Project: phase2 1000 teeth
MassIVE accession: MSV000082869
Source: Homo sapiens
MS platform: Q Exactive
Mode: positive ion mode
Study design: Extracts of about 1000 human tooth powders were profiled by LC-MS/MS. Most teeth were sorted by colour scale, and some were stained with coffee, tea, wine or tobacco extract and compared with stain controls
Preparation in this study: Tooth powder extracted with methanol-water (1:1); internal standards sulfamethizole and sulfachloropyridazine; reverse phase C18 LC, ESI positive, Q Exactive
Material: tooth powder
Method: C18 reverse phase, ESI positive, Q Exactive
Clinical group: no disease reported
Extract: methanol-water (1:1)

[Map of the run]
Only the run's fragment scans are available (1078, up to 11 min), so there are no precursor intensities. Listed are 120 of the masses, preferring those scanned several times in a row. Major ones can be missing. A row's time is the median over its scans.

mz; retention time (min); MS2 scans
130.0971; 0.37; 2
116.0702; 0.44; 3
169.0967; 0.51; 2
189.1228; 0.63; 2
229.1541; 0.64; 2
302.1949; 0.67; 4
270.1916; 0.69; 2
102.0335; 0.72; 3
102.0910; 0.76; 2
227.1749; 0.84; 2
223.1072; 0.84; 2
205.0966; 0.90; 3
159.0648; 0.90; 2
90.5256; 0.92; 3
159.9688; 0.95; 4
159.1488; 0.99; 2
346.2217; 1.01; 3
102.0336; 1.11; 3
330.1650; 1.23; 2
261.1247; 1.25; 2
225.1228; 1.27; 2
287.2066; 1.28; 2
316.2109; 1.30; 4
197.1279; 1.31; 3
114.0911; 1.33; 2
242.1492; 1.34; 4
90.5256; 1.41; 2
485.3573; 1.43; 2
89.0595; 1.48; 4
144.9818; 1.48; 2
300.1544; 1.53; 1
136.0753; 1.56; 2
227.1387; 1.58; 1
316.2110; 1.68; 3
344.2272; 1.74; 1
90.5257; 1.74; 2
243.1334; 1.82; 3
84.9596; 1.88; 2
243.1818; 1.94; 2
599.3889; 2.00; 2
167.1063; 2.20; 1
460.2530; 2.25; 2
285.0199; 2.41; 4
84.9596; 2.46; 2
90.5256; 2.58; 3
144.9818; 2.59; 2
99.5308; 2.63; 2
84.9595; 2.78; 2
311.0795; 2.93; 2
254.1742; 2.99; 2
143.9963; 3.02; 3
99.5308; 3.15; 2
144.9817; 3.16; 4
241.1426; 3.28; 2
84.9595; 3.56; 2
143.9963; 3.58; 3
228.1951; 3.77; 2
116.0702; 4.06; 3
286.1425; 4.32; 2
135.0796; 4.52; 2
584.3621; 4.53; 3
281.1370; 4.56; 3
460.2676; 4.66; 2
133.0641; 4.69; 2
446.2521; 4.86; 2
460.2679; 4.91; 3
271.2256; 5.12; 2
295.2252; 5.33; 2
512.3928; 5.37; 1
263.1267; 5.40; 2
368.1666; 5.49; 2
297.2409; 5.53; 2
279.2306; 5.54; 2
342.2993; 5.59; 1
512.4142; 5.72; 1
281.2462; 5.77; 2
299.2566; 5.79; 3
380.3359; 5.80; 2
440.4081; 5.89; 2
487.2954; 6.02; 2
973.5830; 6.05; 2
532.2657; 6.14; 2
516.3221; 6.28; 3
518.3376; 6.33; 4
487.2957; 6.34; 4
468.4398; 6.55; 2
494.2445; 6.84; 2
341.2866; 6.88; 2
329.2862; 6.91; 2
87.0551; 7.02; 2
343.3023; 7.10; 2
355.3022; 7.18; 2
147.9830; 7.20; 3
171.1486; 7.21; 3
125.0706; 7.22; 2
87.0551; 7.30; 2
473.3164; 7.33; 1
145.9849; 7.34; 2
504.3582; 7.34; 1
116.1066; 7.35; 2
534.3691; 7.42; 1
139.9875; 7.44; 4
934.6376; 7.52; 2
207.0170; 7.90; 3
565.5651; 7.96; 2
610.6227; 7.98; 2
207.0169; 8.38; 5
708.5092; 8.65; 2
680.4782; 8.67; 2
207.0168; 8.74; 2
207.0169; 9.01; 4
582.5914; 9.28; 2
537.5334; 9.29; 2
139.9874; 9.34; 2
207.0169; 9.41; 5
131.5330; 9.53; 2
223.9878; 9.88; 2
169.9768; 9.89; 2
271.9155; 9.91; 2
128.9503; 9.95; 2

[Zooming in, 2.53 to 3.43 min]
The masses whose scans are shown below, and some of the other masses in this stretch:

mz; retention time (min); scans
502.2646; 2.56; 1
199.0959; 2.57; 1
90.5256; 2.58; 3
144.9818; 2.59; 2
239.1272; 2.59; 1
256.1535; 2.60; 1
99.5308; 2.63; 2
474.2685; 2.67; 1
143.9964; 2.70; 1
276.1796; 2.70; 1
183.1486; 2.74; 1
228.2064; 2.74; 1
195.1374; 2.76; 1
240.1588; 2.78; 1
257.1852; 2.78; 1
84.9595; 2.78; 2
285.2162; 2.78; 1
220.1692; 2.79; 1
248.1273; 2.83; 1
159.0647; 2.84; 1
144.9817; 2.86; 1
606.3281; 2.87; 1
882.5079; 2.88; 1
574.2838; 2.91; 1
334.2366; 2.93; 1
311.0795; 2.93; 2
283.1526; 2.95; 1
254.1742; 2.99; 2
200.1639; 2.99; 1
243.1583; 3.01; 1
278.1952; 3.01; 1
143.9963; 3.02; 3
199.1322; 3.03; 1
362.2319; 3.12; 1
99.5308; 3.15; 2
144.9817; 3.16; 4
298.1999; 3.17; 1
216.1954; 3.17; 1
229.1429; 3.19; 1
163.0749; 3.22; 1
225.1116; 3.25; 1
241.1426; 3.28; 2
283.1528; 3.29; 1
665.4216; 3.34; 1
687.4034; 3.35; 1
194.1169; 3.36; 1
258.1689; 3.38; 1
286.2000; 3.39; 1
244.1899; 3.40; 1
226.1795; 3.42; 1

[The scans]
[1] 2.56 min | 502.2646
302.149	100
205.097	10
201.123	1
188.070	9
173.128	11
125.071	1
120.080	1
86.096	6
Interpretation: Ion C25H36N5O6+, likely [M+H]+ of C25H35N5O6; structure open. Estimated probability 1.00.
Structure candidates for C25H35N5O6 [M+H]+, most likely first:
CCC(C)C(NC(=O)C(N)CO)C(=O)N1CCCC1C(=O)NC(Cc1c[nH]c2ccccc12)C(=O)O (in silico): 0.13
CC(C)CC(NC(=O)C(N)CO)C(=O)N1CCCC1C(=O)NC(Cc1c[nH]c2ccccc12)C(=O)O (in silico): 0.08
something else: 0.79
Annotated peaks:
302.149 = C16H20N3O3+
205.097 = C11H13N2O2+
188.070 = C11H10NO2+
173.128 = C8H17N2O2+
86.096 = C5H12N+

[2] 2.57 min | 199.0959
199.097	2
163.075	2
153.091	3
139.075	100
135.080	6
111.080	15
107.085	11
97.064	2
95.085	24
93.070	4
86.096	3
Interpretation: Ion C10H15O4+, likely [M+H]+ of C10H14O4; structure open. Estimated probability 0.86.
Annotated peaks:
199.097 = precursor
139.075 = C8H11O2+ loss of C2H4O2
135.080 = C9H11O+ loss of CH2O2 + H2O
111.080 = C7H11O+ loss of C3H4O3
107.085 = C8H11+ loss of C2H4O4
95.085 = C7H11+
93.070 = C7H9+

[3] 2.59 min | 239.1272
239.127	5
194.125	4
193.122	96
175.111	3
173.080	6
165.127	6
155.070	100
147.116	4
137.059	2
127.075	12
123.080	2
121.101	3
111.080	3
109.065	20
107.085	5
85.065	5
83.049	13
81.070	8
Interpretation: Composition C13H19O4+; not identified further. Estimated probability 0.99.
Annotated peaks:
239.127 = precursor
193.122 = C12H17O2+ loss of CH2O2
173.080 = C8H13O4+ loss of C5H6
165.127 = C11H17O+ loss of C2H2O3
155.070 = C8H11O3+ loss of C5H8O
127.075 = C7H11O2+
109.065 = C7H9O+
107.085 = C8H11+
85.065 = C5H9O+
83.049 = C5H7O+
81.070 = C6H9+

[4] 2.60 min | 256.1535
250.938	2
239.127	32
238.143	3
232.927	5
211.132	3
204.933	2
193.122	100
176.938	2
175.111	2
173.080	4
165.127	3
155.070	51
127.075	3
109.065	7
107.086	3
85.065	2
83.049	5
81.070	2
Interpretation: Composition C13H22NO4+; not identified further. Estimated probability 1.00.
Annotated peaks:
239.127 = C13H19O4+ loss of NH3
193.122 = C12H17O2+ loss of CH5NO2
155.070 = C8H11O3+
109.065 = C7H9O+
83.049 = C5H7O+

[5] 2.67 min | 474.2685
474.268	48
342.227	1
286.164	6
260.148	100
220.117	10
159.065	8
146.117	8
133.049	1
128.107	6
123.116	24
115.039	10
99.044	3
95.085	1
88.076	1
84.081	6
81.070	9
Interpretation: Ion C23H40NO9+, likely [M+H]+ of C23H39NO9; structure open. Estimated probability 0.94.
Structure candidates for C23H39NO9 [M+H]+, most likely first:
COC(=O)CCC(=O)OCCOCCN1C(C)(C)CC(OC(=O)CCC(=O)OC)CC1(C)C (in silico): 0.22
something else: 0.78
Annotated peaks:
474.268 = precursor
286.164 = C14H24NO5+
260.148 = C12H22NO5+
220.117 = C9H18NO5+
159.065 = C7H11O4+
146.117 = C7H16NO2+
128.107 = C7H14NO+
123.116 = C9H15+
115.039 = C5H7O3+
84.081 = C5H10N+
81.070 = C6H9+

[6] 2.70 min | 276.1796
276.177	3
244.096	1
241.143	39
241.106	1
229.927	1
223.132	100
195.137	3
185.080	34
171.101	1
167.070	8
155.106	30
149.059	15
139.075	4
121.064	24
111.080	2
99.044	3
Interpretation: Ion C13H26NO5+, likely [M+NH4]+ of C13H22O5; structure open. Estimated probability 0.99.
Annotated peaks:
276.177 = precursor
241.143 = C13H21O4+ loss of H2O + NH3
223.132 = C13H19O3+ loss of 2 H2O + NH3
155.106 = C9H15O2+
149.059 = C9H9O2+
121.064 = C8H9O+

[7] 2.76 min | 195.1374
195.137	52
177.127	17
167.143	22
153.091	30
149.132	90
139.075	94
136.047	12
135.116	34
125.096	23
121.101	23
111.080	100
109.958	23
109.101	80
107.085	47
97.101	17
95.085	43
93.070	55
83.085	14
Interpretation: Composition C12H19O2+; not identified further. Estimated probability 1.00.
Annotated peaks:
195.137 = precursor
177.127 = C12H17O+ loss of H2O
167.143 = C11H19O+ loss of CO
153.091 = C9H13O2+ loss of C3H6
149.132 = C11H17+ loss of CH2O2
139.075 = C8H11O2+ loss of C4H8
135.116 = C10H15+ loss of C2H4O2
125.096 = C8H13O+ loss of C4H6O
121.101 = C9H13+ loss of C3H6O2
111.080 = C7H11O+ loss of C5H8O
109.101 = C8H13+ loss of C4H6O2
107.085 = C8H11+ loss of C4H8O2
97.101 = C7H13+ loss of C5H6O2
95.085 = C7H11+
93.070 = C7H9+
83.085 = C6H11+

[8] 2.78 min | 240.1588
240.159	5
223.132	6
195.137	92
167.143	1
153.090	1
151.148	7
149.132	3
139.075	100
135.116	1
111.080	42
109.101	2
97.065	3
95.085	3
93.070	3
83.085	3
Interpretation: Composition C13H22NO3+; not identified further. Estimated probability 0.99.
Annotated peaks:
240.159 = precursor
223.132 = C13H19O3+ loss of NH3
195.137 = C12H19O2+ loss of CH3NO
151.148 = C11H19+ loss of C2H3NO3
139.075 = C8H11O2+
111.080 = C7H11O+

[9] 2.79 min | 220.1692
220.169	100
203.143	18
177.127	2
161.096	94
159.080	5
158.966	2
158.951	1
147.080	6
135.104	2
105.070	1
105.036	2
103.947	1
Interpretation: Composition C14H22NO+; not identified further. Estimated probability 1.00.
Annotated peaks:
220.169 = precursor
203.143 = C14H19O+ loss of NH3
161.096 = C11H13O+ loss of C3H9N
147.080 = C10H11O+ loss of C4H11N

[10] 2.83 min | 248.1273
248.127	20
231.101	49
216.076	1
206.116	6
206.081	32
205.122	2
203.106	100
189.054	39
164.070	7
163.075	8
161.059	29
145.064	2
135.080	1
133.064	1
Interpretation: Composition C14H18NO3+; not identified further. Estimated probability 1.00.
Annotated peaks:
248.127 = precursor
231.101 = C14H15O3+ loss of NH3
206.116 = C12H16NO2+ loss of C2H2O
206.081 = C11H12NO3+ loss of C3H6
203.106 = C13H15O2+ loss of CH3NO
189.054 = C11H9O3+ loss of C3H9N
164.070 = C9H10NO2+ loss of C5H8O
163.075 = C10H11O2+ loss of C4H7NO
161.059 = C10H9O2+ loss of C4H9NO

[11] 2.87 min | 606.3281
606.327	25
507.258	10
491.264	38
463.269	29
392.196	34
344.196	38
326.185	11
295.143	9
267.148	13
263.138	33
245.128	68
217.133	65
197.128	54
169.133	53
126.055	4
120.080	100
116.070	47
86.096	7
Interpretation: Ion C33H44N5O6+, likely [M+H]+ of C33H43N5O6; structure open. Estimated probability 1.00. Likely class: Polypeptides.
Structure candidates for C33H43N5O6 [M+H]+, most likely first:
CC(C)C(N)C(=O)N1CCCC1C(=O)NC(Cc1ccccc1)C(=O)NC(Cc1ccccc1)C(=O)N1CCCC1C(=O)O (in silico): 0.22
something else: 0.78
Annotated peaks:
606.327 = precursor
507.258 = C28H35N4O5+ loss of C5H9NO
491.264 = C28H35N4O4+
463.269 = C27H35N4O3+
392.196 = C23H26N3O3+
344.196 = C19H26N3O3+
326.185 = C19H24N3O2+
295.143 = C18H19N2O2+
267.148 = C17H19N2O+
263.138 = C14H19N2O3+
245.128 = C14H17N2O2+
217.133 = C13H17N2O+
197.128 = C10H17N2O2+
169.133 = C9H17N2O+
120.080 = C8H10N+
116.070 = C5H10NO2+
86.096 = C5H12N+

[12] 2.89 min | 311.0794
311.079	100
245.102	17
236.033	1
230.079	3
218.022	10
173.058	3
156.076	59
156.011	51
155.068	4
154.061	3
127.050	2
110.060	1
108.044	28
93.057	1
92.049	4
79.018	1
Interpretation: Level 2: Sulfadimethoxine | C12H14N4O4S | [M+H]+ | COc1cc(NS(=O)(=O)c2ccc(N)cc2)nc(OC)n1 Regioisomers cannot be ruled out by MS2.
Annotated peaks:
311.079 = precursor
245.102 = C12H13N4O2+ loss of H2O2S
218.022 = C6H8N3O4S+ (piece *S(=O)(=O)Nc1cc(OC)nc(OC)n1)
156.076 = C6H10N3O2+ (piece *Nc1cc(OC)nc(OC)n1)
156.011 = C6H6NO2S+ (piece *S(=O)(=O)c1ccc(N)cc1)
154.061 = C6H8N3O2+ (piece *Nc1cc(OC)nc(OC)n1)
127.050 = C5H7N2O2+
110.060 = C6H8NO+
108.044 = C6H6NO+
92.049 = C6H6N+ (piece *c1ccc(N)cc1)

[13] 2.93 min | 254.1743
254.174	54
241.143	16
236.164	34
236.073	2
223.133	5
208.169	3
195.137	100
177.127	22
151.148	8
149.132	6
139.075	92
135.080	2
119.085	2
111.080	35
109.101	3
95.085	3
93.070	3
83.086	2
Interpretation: Ion C14H24NO3+, likely [M+H]+ of C14H23NO3; structure open. Estimated probability 0.97.
Annotated peaks:
254.174 = precursor
236.164 = C14H22NO2+ loss of H2O
223.133 = C13H19O3+ loss of CH5N
195.137 = C12H19O2+ loss of C2H5NO
177.127 = C12H17O+ loss of C2H7NO2
151.148 = C11H19+
149.132 = C11H17+
139.075 = C8H11O2+
111.080 = C7H11O+

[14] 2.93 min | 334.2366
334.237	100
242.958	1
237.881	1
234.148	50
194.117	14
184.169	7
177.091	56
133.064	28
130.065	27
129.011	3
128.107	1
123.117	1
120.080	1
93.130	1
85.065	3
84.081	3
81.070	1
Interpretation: Ion C20H32NO3+, likely [M+H]+ of C20H31NO3; structure open. Estimated probability 0.88. Likely class: Benzene and substituted derivatives.
Annotated peaks:
334.237 = precursor
234.148 = C14H20NO2+
194.117 = C11H16NO2+
184.169 = C11H22NO+
177.091 = C11H13O2+
133.064 = C9H9O+
130.065 = C9H8N+
85.065 = C5H9O+
84.081 = C5H10N+

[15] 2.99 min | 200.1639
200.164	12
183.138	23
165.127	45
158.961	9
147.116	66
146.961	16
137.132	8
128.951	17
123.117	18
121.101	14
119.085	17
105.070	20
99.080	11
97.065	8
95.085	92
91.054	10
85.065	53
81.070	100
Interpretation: Composition C11H22NO2+; not identified further. Estimated probability 0.96.
Annotated peaks:
200.164 = precursor
183.138 = C11H19O2+ loss of NH3
165.127 = C11H17O+ loss of H2O + NH3
147.116 = C11H15+ loss of 2 H2O + NH3
137.132 = C10H17+ loss of CH5NO2
123.117 = C9H15+ loss of C2H7NO2
121.101 = C9H13+
119.085 = C9H11+
105.070 = C8H9+
99.080 = C6H11O+
97.065 = C6H9O+
95.085 = C7H11+
91.054 = C7H7+
85.065 = C5H9O+
81.070 = C6H9+

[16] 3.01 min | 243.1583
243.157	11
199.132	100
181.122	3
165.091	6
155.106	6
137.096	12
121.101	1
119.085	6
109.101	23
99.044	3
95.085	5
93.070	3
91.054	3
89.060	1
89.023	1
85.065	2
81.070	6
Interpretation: Composition C13H23O4+; not identified further. Estimated probability 0.98.
Annotated peaks:
243.157 = precursor
199.132 = C11H19O3+ loss of C2H4O
165.091 = C10H13O2+
155.106 = C9H15O2+ loss of C4H8O2
137.096 = C9H13O+
119.085 = C9H11+
109.101 = C8H13+
95.085 = C7H11+
81.070 = C6H9+

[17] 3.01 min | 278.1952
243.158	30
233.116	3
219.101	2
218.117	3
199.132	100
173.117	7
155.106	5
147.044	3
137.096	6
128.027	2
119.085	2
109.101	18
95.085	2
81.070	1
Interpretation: Ion C13H28NO5+, likely [M+NH4]+ of C13H24O5; structure open. Estimated probability 1.00. Likely class: Fatty Acyls.
Structure candidates for C13H24O5 [M+NH4]+, most likely first:
O=CCCCCCCCC(=O)OCCOCCO (in silico): 0.13
something else: 0.87
Annotated peaks:
243.158 = C13H23O4+ loss of H2O + NH3
199.132 = C11H19O3+
173.117 = C9H17O3+
137.096 = C9H13O+
109.101 = C8H13+

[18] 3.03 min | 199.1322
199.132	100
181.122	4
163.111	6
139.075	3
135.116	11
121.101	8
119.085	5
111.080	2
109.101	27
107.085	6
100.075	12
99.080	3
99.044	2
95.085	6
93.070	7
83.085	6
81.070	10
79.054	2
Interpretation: Composition C11H19O3+; not identified further. Estimated probability 0.99.
Annotated peaks:
199.132 = precursor
181.122 = C11H17O2+ loss of H2O
163.111 = C11H15O+ loss of 2 H2O
139.075 = C8H11O2+ loss of C3H8O
135.116 = C10H15+ loss of CH2O2 + H2O
121.101 = C9H13+ loss of C2H6O3
119.085 = C9H11+
111.080 = C7H11O+ loss of C4H8O2
109.101 = C8H13+ loss of C3H6O3
107.085 = C8H11+ loss of C3H8O3
99.080 = C6H11O+
99.044 = C5H7O2+
95.085 = C7H11+
93.070 = C7H9+
83.085 = C6H11+
81.070 = C6H9+
79.054 = C6H7+

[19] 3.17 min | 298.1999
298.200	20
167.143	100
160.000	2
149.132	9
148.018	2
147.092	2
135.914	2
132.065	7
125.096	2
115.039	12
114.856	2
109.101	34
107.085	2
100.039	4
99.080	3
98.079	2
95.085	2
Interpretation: Best ion formula, uncertain: C16H28NO4+. Estimated probability 0.85.
Annotated peaks:
298.200 = precursor
167.143 = C11H19O+
149.132 = C11H17+
132.065 = C5H10NO3+
115.039 = C5H7O3+
109.101 = C8H13+

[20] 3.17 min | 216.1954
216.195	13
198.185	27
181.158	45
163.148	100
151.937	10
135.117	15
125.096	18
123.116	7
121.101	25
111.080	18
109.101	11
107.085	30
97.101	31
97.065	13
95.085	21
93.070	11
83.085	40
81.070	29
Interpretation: Composition C12H26NO2+; not identified further. Estimated probability 1.00.
Annotated peaks:
216.195 = precursor
198.185 = C12H24NO+ loss of H2O
181.158 = C12H21O+ loss of H2O + NH3
163.148 = C12H19+ loss of 2 H2O + NH3
135.117 = C10H15+
123.116 = C9H15+
121.101 = C9H13+
111.080 = C7H11O+
109.101 = C8H13+
107.085 = C8H11+
97.101 = C7H13+
97.065 = C6H9O+
95.085 = C7H11+
93.070 = C7H9+
83.085 = C6H11+
81.070 = C6H9+

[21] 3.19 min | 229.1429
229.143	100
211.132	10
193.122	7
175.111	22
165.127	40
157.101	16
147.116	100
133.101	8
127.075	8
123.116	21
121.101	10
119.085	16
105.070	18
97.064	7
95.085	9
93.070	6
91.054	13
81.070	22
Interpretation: Level 3: C12H20O4 | [M+H]+ | FA 12:2;O2 or isomer.
Annotated peaks:
229.143 = precursor
193.122 = C12H17O2+ loss of 2 H2O
175.111 = C12H15O+ loss of 3 H2O
165.127 = C11H17O+ loss of CH2O2 + H2O
157.101 = C12H13+
147.116 = C11H15+
133.101 = C10H13+
127.075 = C7H11O2+
123.116 = C9H15+
121.101 = C9H13+
119.085 = C9H11+
105.070 = C8H9+
97.064 = C6H9O+
95.085 = C7H11+
93.070 = C7H9+
91.054 = C7H7+
81.070 = C6H9+

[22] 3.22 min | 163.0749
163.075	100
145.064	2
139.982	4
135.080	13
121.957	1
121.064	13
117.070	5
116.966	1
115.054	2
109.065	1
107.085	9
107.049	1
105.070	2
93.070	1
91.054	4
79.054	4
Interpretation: Composition C10H11O2+; not identified further. Estimated probability 1.00.
Annotated peaks:
163.075 = precursor
145.064 = C10H9O+ loss of H2O
135.080 = C9H11O+ loss of CO
121.064 = C8H9O+ loss of C2H2O
117.070 = C9H9+ loss of CH2O2
115.054 = C9H7+ loss of CH4O2
109.065 = C7H9O+ loss of C3H2O
107.085 = C8H11+ loss of C2O2
107.049 = C7H7O+ loss of C3H4O
105.070 = C8H9+ loss of C2H2O2
93.070 = C7H9+ loss of C3H2O2
91.054 = C7H7+ loss of C3H4O2
79.054 = C6H7+ loss of C4H4O2

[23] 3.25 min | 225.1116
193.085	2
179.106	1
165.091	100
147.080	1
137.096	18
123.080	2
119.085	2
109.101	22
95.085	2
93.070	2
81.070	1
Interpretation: Composition C12H17O4+; not identified further. Estimated probability 1.00.
Annotated peaks:
165.091 = C10H13O2+ loss of C2H4O2
137.096 = C9H13O+ loss of C3H4O3
109.101 = C8H13+

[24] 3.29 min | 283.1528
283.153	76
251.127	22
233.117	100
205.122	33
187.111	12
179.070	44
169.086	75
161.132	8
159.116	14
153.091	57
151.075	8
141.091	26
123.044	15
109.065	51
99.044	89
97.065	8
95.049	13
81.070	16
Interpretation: Composition C15H23O5+; not identified further. Estimated probability 0.99.
Annotated peaks:
283.153 = precursor
251.127 = C14H19O4+ loss of CH4O
233.117 = C14H17O3+
205.122 = C13H17O2+ loss of C2H6O3
187.111 = C13H15O+
179.070 = C10H11O3+
169.086 = C9H13O3+
161.132 = C12H17+
159.116 = C12H15+
153.091 = C9H13O2+
151.075 = C9H11O2+
141.091 = C8H13O2+
123.044 = C7H7O2+
109.065 = C7H9O+
99.044 = C5H7O2+
97.065 = C6H9O+
95.049 = C6H7O+
81.070 = C6H9+

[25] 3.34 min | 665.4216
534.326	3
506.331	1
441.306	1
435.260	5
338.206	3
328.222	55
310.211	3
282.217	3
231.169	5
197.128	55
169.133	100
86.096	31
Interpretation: Ion C33H57N6O8+, likely [M+H]+ of C33H56N6O8; structure open. Estimated probability 0.98.
Annotated peaks:
435.260 = C22H35N4O5+
328.222 = C16H30N3O4+
231.169 = C11H23N2O3+
197.128 = C10H17N2O2+
169.133 = C9H17N2O+
86.096 = C5H12N+

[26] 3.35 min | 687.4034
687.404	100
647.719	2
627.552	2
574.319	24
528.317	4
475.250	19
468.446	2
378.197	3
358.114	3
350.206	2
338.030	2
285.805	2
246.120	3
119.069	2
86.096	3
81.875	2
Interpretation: Comes out with scan 25, and together they fit one molecule, C33H56N6O8, as [M+H]+ there and [M+Na]+ here. That would make the ion C33H56N6NaO8+.
Annotated peaks:
687.404 = precursor
574.319 = C27H45N5NaO7+
378.197 = C14H28N5O7+
246.120 = C11H17N3NaO2+
86.096 = C5H12N+

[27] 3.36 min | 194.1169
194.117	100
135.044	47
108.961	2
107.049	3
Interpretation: Composition C11H16NO2+; not identified further. Estimated probability 0.99.
Annotated peaks:
194.117 = precursor
135.044 = C8H7O2+ loss of C3H9N
107.049 = C7H7O+ loss of C4H9NO

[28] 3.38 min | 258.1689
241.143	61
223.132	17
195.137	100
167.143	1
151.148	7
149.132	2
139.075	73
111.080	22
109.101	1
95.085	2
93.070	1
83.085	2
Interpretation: Composition C13H24NO4+; not identified further. Estimated probability 1.00.
Annotated peaks:
241.143 = C13H21O4+ loss of NH3
223.132 = C13H19O3+ loss of H2O + NH3
195.137 = C12H19O2+ loss of CH5NO2
151.148 = C11H19+
139.075 = C8H11O2+
111.080 = C7H11O+

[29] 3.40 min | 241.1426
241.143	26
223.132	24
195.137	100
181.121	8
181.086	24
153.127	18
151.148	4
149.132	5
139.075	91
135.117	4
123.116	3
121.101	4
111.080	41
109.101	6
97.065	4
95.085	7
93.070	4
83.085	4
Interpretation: Composition C13H21O4+; not identified further. Estimated probability 0.99.
Annotated peaks:
241.143 = precursor
223.132 = C13H19O3+ loss of H2O
195.137 = C12H19O2+ loss of CH2O2
181.121 = C11H17O2+ loss of C2H4O2
181.086 = C10H13O3+ loss of C3H8O
153.127 = C10H17O+ loss of C3H4O3
151.148 = C11H19+ loss of C2H2O4
149.132 = C11H17+ loss of C2H4O4
139.075 = C8H11O2+
111.080 = C7H11O+
109.101 = C8H13+
95.085 = C7H11+

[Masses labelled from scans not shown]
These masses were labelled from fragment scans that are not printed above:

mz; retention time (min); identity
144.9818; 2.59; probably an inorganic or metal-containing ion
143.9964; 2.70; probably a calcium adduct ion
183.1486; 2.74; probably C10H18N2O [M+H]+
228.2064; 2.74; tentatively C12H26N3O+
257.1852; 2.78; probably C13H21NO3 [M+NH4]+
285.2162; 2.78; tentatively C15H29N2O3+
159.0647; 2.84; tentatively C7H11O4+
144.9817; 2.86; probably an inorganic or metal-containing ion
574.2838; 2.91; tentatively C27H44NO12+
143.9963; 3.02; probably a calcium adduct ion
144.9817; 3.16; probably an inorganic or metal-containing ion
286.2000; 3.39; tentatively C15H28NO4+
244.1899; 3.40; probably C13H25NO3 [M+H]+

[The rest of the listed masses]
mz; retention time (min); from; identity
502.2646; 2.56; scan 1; probably C25H35N5O6 [M+H]+
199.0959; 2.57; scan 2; probably C10H14O4 [M+H]+
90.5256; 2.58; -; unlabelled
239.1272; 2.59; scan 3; C13H19O4+
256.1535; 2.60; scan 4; C13H22NO4+
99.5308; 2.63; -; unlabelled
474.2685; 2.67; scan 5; probably C23H39NO9 [M+H]+
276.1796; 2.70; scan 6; probably C13H22O5 [M+NH4]+
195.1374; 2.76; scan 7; C12H19O2+
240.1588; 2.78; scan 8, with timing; probably [M+H]+ of the molecule that gives 257.1852 (C13H21NO3)
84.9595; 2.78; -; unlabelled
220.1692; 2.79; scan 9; C14H22NO+
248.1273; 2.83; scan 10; C14H18NO3+
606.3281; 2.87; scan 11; probably C33H43N5O6 [M+H]+
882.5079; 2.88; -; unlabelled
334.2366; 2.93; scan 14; probably C20H31NO3 [M+H]+
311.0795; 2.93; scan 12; putatively Sulfadimethoxine, C12H14N4O4S [M+H]+, often an added standard
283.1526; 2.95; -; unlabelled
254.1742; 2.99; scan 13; probably C14H23NO3 [M+H]+
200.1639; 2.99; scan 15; C11H22NO2+
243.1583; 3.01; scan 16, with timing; probably [M+H-H2O]+ of the molecule that gives 278.1952 (C13H24O5)
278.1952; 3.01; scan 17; probably C13H24O5 [M+NH4]+
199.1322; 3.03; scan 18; C11H19O3+
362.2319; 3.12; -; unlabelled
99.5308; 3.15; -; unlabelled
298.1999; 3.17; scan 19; tentatively C16H28NO4+
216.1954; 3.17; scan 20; C12H26NO2+
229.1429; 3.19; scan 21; tentatively FA 12:2;O2 or an isomer, C12H20O4 [M+H]+
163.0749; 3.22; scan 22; C10H11O2+
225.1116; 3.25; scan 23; C12H17O4+
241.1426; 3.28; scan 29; C13H21O4+
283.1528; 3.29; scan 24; C15H23O5+
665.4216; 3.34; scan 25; probably C33H56N6O8 [M+H]+
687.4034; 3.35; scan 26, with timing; probably [M+Na]+ of the molecule that gives 665.4216 (C33H56N6O8)
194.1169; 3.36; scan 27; C11H16NO2+
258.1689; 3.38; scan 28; C13H24NO4+
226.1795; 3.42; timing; probably [M+H-H2O]+ of the molecule that gives 244.1899 (C13H25NO3)

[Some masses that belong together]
- At 2.78 min, 2 masses probably come from one molecule, C13H21NO3: 257.1852 [M+NH4]+ and 240.1588 [M+H]+.
- At 3.01 min, 2 masses probably come from one molecule, C13H24O5: 278.1952 [M+NH4]+ and 243.1583 [M+H-H2O]+.
- At 3.34 min, 2 masses probably come from one molecule, C33H56N6O8: 665.4216 [M+H]+ and 687.4034 [M+Na]+.
- At 3.40 min, 2 masses probably come from one molecule, C13H25NO3: 244.1899 [M+H]+ and 226.1795 [M+H-H2O]+.